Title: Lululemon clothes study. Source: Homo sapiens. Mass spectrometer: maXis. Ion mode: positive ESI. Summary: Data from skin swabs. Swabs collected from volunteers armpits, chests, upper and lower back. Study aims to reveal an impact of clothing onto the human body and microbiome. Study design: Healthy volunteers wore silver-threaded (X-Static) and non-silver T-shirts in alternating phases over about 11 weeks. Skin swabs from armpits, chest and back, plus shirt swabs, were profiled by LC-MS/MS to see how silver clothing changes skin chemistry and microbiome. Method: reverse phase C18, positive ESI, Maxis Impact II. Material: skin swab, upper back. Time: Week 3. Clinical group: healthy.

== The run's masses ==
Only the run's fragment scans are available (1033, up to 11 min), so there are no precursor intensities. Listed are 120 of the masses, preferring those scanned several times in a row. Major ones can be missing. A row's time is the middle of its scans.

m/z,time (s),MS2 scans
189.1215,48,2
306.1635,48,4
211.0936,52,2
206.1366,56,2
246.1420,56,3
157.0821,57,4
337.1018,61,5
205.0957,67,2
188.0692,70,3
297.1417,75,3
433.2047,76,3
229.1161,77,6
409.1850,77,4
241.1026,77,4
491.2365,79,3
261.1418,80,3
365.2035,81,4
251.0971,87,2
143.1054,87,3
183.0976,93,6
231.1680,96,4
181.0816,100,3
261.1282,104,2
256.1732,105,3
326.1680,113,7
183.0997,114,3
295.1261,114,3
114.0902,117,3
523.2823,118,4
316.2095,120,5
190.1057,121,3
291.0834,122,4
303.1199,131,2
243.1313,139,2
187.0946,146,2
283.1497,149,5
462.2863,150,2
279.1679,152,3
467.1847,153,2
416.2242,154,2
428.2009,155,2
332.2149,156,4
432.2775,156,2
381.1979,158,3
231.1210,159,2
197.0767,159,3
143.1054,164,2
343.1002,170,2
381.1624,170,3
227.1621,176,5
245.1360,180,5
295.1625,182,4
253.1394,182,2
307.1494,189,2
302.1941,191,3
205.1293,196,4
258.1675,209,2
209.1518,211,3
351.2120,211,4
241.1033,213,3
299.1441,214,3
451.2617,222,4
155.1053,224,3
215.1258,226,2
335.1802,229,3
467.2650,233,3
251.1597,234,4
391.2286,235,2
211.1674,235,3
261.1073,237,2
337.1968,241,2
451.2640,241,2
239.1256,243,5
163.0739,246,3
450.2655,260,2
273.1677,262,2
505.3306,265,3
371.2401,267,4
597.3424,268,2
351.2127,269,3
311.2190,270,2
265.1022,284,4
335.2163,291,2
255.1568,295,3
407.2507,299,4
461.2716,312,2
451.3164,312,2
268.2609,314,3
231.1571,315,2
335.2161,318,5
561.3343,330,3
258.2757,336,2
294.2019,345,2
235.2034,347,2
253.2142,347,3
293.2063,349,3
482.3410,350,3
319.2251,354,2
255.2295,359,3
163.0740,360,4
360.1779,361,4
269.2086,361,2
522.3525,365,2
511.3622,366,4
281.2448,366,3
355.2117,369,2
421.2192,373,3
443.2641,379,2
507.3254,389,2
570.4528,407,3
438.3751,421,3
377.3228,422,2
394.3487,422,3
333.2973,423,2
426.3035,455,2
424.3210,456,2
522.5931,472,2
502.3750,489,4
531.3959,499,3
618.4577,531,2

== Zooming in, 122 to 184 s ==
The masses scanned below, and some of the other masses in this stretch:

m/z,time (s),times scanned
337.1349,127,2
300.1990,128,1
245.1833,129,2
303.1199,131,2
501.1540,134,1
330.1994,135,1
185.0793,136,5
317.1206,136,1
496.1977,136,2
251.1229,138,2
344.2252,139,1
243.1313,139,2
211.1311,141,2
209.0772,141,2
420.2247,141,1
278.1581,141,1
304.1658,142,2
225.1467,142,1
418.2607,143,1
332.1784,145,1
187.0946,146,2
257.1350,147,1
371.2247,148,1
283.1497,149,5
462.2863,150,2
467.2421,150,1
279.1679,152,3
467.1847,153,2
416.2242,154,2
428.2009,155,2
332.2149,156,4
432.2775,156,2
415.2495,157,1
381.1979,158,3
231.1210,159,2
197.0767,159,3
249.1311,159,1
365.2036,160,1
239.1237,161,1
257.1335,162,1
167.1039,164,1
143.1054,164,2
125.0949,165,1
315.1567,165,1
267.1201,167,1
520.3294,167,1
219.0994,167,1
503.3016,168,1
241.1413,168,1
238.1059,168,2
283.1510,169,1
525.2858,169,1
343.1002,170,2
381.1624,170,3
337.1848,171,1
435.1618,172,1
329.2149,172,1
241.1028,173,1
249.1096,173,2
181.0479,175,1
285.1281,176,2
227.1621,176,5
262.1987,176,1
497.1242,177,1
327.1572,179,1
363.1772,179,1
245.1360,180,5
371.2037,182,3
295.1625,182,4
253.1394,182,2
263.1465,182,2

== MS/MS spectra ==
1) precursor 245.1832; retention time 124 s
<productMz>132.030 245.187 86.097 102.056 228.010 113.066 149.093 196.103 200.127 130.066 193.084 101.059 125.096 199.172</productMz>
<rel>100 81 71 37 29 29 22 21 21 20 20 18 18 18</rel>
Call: Tentative composition C12H25N2O3+. This scan alone may not settle the call. Much of the strong signal is not assigned to this ion.

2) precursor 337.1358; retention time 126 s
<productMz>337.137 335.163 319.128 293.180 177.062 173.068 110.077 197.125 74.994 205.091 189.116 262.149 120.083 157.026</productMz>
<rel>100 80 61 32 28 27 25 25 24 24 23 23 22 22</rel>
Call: Mass differences fit H2O to 319.128, C5H8O4 to 205.091.

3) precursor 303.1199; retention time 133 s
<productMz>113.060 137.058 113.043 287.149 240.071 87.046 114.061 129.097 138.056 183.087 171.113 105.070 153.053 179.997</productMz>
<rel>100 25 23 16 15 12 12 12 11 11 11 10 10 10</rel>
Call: Tentative composition C17H19O5+. This scan alone may not settle the call.
Peak formulas, by exact mass:
87.046: C4H7O2+
105.070: C8H9+ (loss of C9H10O5)
113.060: C6H9O2+ (loss of C11H10O3)
137.058: C8H9O2+ (loss of C9H10O3)
153.053: C8H9O3+ (loss of C9H10O2)

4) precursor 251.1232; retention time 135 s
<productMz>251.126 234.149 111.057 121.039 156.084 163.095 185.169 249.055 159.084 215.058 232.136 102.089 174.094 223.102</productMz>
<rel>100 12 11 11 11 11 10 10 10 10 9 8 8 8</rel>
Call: Tentative composition C12H20NaO4+. This scan alone may not settle the call.

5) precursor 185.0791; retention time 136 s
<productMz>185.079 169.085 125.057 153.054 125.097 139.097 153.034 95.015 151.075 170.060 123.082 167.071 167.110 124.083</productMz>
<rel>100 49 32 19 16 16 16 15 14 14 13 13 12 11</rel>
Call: The ion is C9H13O4+. This scan alone may not settle the call.

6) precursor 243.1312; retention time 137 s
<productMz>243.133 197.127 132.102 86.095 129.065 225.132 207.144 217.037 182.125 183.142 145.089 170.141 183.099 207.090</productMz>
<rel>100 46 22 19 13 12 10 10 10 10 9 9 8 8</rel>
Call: Likely formula C11H18N2O4 ([M+H]+, ion C11H19N2O4+). This scan alone may not settle the call.
Candidates for C11H18N2O4 [M+H]+, with the chance of each:
Pyroglutamylleucine, CC(C)CC(NC(=O)C1CCC(=O)N1)C(=O)O: 0.31
PyroglutamylIsoleucine, CCC(C)C(NC(=O)C1CCC(=O)N1)C(=O)O: 0.13
not listed: 0.56
Peak formulas, by exact mass:
86.095: C5H12N+ (loss of C6H7NO4)
129.065: C5H9N2O2+ (loss of C6H10O2)
132.102: C6H14NO2+ (loss of C5H5NO2)
197.127: C10H17N2O2+ (loss of CH2O2)
243.133: C11H19N2O4+ precursor

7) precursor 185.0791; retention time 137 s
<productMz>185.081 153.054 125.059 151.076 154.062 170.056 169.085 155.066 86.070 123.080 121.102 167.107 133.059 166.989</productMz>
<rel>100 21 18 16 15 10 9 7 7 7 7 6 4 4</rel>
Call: The ion is C9H13O4+. This scan alone may not settle the call.

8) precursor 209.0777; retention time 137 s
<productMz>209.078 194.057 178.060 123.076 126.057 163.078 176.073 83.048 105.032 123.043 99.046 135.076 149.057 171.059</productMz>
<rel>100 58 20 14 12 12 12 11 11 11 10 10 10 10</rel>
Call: Mass differences fit C2H4O2 to 149.057, C3H2O3 to 123.076. Fragments with one fitting formula: 99.046 C5H7O2+.

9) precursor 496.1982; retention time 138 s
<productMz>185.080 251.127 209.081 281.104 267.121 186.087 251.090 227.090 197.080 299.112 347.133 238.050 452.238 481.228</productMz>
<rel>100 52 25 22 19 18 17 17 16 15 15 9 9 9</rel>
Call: Tentative composition C20H34NO13+.
Candidates for C20H30O13 [M+NH4]+, with the chance of each:
COc1cc(OC2OC(COC3OCC(O)C(O)C3O)C(O)C(O)C2O)cc(OC)c1OC: 0.14
Kelampayoside A, COc1cc(OC2OC(COC3OCC(O)(CO)C3O)C(O)C(O)C2O)cc(OC)c1OC: 0.09
not listed: 0.77
Peak formulas, by exact mass:
185.080: C9H13O4+
197.080: C10H13O4+
209.081: C11H13O4+
227.090: C11H15O5+
238.050: C14H8NO3+
251.090: C13H15O5+
251.127: C14H19O4+
267.121: C14H19O5+
299.112: C14H19O7+ (loss of C6H15NO6)
347.133: C15H23O9+ (loss of C5H11NO4)

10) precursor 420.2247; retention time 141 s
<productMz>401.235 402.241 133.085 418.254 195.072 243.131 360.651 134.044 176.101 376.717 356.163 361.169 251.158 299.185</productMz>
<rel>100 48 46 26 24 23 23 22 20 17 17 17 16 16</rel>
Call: Not annotated.

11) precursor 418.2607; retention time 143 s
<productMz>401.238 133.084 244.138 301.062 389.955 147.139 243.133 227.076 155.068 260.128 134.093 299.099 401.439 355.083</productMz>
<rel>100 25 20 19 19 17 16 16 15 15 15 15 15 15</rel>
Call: Mass differences fit NH3 to 401.238. Fragments with one fitting formula: 147.139 C8H19O2+.

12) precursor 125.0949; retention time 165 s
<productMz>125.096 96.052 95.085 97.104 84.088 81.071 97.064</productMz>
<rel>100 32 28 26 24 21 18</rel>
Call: Tentative composition C8H13O+. This scan alone may not settle the call.

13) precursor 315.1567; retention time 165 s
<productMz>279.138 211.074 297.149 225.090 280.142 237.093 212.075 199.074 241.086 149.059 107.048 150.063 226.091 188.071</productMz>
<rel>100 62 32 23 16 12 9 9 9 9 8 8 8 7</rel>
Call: [M+H]+ of C19H22O4; a weak lead is Oc1ccc2cc1Oc1ccc(cc1)CCC(O)CC(O)CC2 or something close to it.
Candidates for C19H22O4 [M+H]+, with the chance of each:
Oc1ccc2cc1Oc1ccc(cc1)CCC(O)CC(O)CC2: 0.32
Oc1ccc2cc1Oc1ccc(cc1)CCCCC(O)C(O)C2 (in silico): 0.04
Oc1ccc2cc1Oc1ccc(cc1)C(O)CCCC(O)CC2: 0.04
Oc1ccc2cc1Oc1ccc(cc1)C(O)CC(O)CCCC2: 0.03
not listed: 0.57
Peak formulas, by exact mass:
107.048: C7H7O+
149.059: C9H9O2+ (loss of C10H14O2)
199.074: C13H11O2+ (loss of C6H12O2)
211.074: C14H11O2+ (loss of C5H12O2)
225.090: C15H13O2+ (loss of C4H10O2)
237.093: C16H13O2+
241.086: C15H13O3+ (loss of C4H10O)
279.138: C19H19O2+ (loss of 2 H2O)
297.149: C19H21O3+ (loss of H2O)

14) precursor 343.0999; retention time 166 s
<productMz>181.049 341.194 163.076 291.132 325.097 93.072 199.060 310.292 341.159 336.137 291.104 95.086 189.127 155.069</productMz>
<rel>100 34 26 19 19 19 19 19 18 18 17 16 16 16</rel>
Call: Mass differences fit C6H10O5 to 181.049. Fragments with one fitting formula: 95.086 C7H11+, 93.072 C7H9+.

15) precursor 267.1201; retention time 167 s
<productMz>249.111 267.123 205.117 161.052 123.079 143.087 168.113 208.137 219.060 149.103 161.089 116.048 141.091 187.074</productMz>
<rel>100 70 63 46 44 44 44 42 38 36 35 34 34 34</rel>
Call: Tentative composition C14H19O5+. This scan alone may not settle the call.

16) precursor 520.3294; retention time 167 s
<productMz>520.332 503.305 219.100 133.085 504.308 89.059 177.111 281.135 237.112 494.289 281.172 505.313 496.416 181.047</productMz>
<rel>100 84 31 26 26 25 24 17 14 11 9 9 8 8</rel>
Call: Likely undecaethylene glycol, OCCOCCOCCOCCOCCOCCOCCOCCOCCOCCOCCO (C22H46O12, [M+NH4]+).
Candidates for C22H46O12 [M+NH4]+, with the chance of each:
undecaethylene glycol, OCCOCCOCCOCCOCCOCCOCCOCCOCCOCCOCCO: 0.83
not listed: 0.17
Peak formulas, by exact mass:
89.059: C4H9O2+
133.085: C6H13O3+
177.111: C8H17O4+
219.100: C13H15O3+
237.112: C13H17O4+
281.172: C16H25O4+
503.305: C22H47O12+ (loss of NH3)
520.332: C22H50NO12+ precursor

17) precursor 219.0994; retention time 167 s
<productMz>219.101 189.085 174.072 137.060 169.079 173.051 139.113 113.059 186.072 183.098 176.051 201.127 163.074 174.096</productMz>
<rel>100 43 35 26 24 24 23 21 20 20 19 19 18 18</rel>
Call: Tentative composition C13H15O3+. This scan alone may not settle the call. Much of the strong signal is not assigned to this ion.

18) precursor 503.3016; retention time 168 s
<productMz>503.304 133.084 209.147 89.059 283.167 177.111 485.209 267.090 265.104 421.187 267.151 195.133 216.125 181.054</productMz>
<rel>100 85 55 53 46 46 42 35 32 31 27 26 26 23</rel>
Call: Comes out with scan 16, and together they fit one molecule, C22H46O12, as [M+NH4]+ there and [M+H]+ here. So this ion is probably C22H47O12+.

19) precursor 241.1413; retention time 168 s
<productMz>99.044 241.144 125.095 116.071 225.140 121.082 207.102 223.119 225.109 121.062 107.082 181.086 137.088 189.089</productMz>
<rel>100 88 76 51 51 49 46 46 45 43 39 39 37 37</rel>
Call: No confident match or formula.

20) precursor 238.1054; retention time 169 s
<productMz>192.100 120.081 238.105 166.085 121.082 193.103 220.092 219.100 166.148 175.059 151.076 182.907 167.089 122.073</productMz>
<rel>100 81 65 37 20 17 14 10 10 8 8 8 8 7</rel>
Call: Likely formula C12H15NO4 ([M+H]+, ion C12H16NO4+). This scan alone may not settle the call.
Candidates for C12H15NO4 [M+H]+, with the chance of each:
N-lactoyl-phenylalanine, CC(O)C(=O)NC(Cc1ccccc1)C(=O)O: 0.39
3-hydroxypropionyl phenylalanine, O=C(CCO)NC(Cc1ccccc1)C(=O)O: 0.08
2-[(2-methoxyacetyl)amino]-3-phenylpropanoic acid, COCC(=O)NC(Cc1ccccc1)C(=O)O: 0.03
not listed: 0.50
Peak formulas, by exact mass:
120.081: C8H10N+ (loss of C4H6O4)
151.076: C9H11O2+ (loss of C3H5NO2)
166.085: C9H12NO2+ (loss of C3H4O2)
192.100: C11H14NO2+ (loss of CH2O2)
238.105: C12H16NO4+ precursor

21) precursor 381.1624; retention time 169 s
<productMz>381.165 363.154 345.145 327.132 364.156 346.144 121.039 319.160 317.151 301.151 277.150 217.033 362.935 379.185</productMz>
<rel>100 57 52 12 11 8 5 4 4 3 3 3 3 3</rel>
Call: Mass differences fit H2O to 363.154, 2 H2O to 345.145, 3 H2O to 327.132. Tentative formulas, best first: C13H25N4O9+, score 0.18.

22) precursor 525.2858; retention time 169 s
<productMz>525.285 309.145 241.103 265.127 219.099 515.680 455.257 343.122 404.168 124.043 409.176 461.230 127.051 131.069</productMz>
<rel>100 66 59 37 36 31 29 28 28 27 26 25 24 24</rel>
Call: Comes out with scan 16, and the two masses fit one molecule, C22H46O12, as [M+NH4]+ there and [M+Na]+ here. So this ion is probably C22H46NaO12+.

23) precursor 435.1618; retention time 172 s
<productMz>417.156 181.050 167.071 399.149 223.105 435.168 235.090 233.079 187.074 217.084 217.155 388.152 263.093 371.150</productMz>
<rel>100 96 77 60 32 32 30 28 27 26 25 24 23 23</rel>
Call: Tentative composition C22H27O9+. This scan alone may not settle the call.
Peak formulas, by exact mass:
167.071: C9H11O3+
181.050: C9H9O4+
187.074: C12H11O2+
217.084: C13H13O3+
233.079: C13H13O4+
263.093: C14H15O5+ (loss of C8H12O4)
371.150: C21H23O6+ (loss of CH2O2 + H2O)
417.156: C22H25O8+ (loss of H2O)
435.168: C22H27O9+ precursor

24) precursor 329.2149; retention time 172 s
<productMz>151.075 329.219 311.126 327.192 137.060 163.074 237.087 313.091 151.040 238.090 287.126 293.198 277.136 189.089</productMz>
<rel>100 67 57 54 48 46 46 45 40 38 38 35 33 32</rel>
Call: Tentative composition C15H29N4O4+. This scan alone may not settle the call. Much of the strong signal is not assigned to this ion.

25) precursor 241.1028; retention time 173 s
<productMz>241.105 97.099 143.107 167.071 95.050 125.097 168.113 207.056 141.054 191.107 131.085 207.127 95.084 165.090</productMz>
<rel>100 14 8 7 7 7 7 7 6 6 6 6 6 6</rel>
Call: Tentative composition C10H18NaO5+. This ion alone may not settle the call.
Peak formulas, by exact mass:
95.050: C6H7O+
125.097: C8H13O+ (loss of C2H5NaO4)
143.107: C8H15O2+ (loss of C2H3NaO3)
167.071: C9H11O3+
241.105: C10H18NaO5+ precursor

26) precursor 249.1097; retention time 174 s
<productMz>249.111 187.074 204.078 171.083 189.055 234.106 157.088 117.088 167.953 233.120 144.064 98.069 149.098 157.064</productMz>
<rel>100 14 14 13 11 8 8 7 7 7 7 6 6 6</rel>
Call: Tentative composition C14H17O4+. This scan alone may not settle the call.

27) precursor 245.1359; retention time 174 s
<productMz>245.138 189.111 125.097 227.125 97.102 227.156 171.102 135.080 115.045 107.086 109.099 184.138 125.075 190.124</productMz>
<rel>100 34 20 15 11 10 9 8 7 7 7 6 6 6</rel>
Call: Tentative composition C12H21O5+. This scan alone may not settle the call.
Peak formulas, by exact mass:
97.102: C7H13+ (loss of C5H8O5)
107.086: C8H11+ (loss of C4H10O5)
125.097: C8H13O+ (loss of C4H8O4)
135.080: C9H11O+
171.102: C9H15O3+ (loss of C3H6O2)
189.111: C9H17O4+ (loss of C3H4O)
227.125: C12H19O4+ (loss of H2O)
245.138: C12H21O5+ precursor

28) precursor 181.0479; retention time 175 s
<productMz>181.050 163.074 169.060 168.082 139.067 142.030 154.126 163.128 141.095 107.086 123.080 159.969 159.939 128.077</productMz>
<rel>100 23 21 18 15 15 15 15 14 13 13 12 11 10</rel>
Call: Tentative composition C9H9O4+. This scan alone may not settle the call. Much of the strong signal is not assigned to this ion.

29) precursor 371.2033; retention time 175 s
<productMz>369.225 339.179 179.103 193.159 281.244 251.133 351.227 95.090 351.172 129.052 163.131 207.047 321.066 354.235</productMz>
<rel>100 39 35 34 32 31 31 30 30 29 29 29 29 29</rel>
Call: Tentative composition C19H31O7+. This scan alone may not settle the call. Much of the strong signal is not assigned to this ion.

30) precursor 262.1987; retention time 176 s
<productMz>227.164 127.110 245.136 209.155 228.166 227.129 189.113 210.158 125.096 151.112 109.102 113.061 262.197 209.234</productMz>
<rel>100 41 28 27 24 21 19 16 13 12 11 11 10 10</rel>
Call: Tentative composition C13H28NO4+. This scan alone may not settle the call.
Peak formulas, by exact mass:
109.102: C8H13+
113.061: C6H9O2+
125.096: C8H13O+
127.110: C8H15O+ (loss of C5H13NO3)
151.112: C10H15O+
189.113: C9H17O4+ (loss of C4H11N)
209.155: C13H21O2+ (loss of 2 H2O + NH3)
227.164: C13H23O3+ (loss of H2O + NH3)

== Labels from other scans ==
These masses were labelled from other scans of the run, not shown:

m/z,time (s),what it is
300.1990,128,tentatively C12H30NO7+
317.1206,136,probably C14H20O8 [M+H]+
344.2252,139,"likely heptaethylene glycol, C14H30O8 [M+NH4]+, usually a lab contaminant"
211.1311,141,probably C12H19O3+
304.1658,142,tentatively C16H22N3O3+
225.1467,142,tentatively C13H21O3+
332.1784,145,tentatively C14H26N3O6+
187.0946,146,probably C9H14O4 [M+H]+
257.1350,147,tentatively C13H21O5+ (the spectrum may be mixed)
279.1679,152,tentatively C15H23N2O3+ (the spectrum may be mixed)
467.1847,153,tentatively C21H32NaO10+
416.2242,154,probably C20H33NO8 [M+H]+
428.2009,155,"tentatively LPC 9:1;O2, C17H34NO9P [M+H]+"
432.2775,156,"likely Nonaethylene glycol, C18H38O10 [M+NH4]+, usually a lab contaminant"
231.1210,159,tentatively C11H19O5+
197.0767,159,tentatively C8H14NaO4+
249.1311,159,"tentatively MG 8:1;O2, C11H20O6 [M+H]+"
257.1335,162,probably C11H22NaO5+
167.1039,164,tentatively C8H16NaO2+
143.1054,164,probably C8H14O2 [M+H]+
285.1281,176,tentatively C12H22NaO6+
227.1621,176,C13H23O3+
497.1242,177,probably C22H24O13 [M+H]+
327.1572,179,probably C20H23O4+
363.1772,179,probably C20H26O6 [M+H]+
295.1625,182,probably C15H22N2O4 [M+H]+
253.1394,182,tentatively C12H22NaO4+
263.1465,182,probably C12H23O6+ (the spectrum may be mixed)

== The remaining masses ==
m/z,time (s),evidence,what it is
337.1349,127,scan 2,not assigned
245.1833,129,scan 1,tentatively C12H25N2O3+ (the spectrum may be mixed)
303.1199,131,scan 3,tentatively C17H19O5+
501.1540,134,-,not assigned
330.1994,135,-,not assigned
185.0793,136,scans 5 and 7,probably C9H13O4+
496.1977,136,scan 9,tentatively C20H34NO13+
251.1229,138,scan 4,tentatively C12H20NaO4+
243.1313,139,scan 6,probably C11H18N2O4 [M+H]+
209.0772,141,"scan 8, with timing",probably [M+Na]+ of the molecule that gives 187.0946 (C9H14O4)
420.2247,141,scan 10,not assigned
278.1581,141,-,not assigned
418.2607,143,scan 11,not assigned
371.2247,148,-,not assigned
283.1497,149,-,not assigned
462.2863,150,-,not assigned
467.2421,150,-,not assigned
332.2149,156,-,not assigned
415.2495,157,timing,"probably [M+H]+ of the molecule that gives 432.2775 (likely Nonaethylene glycol), usually a lab contaminant"
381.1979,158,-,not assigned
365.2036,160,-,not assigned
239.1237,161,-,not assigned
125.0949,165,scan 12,tentatively C8H13O+
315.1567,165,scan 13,"tentatively Oc1ccc2cc1Oc1ccc(cc1)CCC(O)CC(O)CC2 or an isomer, C19H22O4 [M+H]+"
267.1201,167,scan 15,tentatively C14H19O5+
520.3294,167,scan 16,"likely undecaethylene glycol, C22H46O12 [M+NH4]+, usually a lab contaminant"
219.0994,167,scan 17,tentatively C13H15O3+ (the spectrum may be mixed)
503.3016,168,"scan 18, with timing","probably [M+H]+ of the molecule that gives 520.3294 (likely undecaethylene glycol), usually a lab contaminant"
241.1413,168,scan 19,not assigned
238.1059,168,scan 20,probably C12H15NO4 [M+H]+
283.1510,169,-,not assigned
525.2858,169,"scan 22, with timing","probably [M+Na]+ of the molecule that gives 520.3294 (likely undecaethylene glycol), usually a lab contaminant"
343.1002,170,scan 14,not assigned
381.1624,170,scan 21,not assigned
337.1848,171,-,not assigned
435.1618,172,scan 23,tentatively C22H27O9+
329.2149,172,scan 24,tentatively C15H29N4O4+ (the spectrum may be mixed)
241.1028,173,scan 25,tentatively C10H18NaO5+
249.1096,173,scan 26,tentatively C14H17O4+
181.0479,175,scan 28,tentatively C9H9O4+ (the spectrum may be mixed)
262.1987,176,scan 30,tentatively C13H28NO4+
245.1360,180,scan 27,tentatively C12H21O5+
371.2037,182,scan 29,tentatively C19H31O7+ (the spectrum may be mixed)

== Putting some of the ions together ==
- At 146 s, 2 masses probably come from one molecule, C9H14O4: 187.0946 [M+H]+ and 209.0772 [M+Na]+.
- At 156 s, 2 masses probably come from one molecule, likely Nonaethylene glycol (C18H38O10), usually a lab contaminant: 432.2775 [M+NH4]+ and 415.2495 [M+H]+.
- At 167 s, 3 masses probably come from one molecule, likely undecaethylene glycol (C22H46O12), usually a lab contaminant: 520.3294 [M+NH4]+, 503.3016 [M+H]+ and 525.2858 [M+Na]+.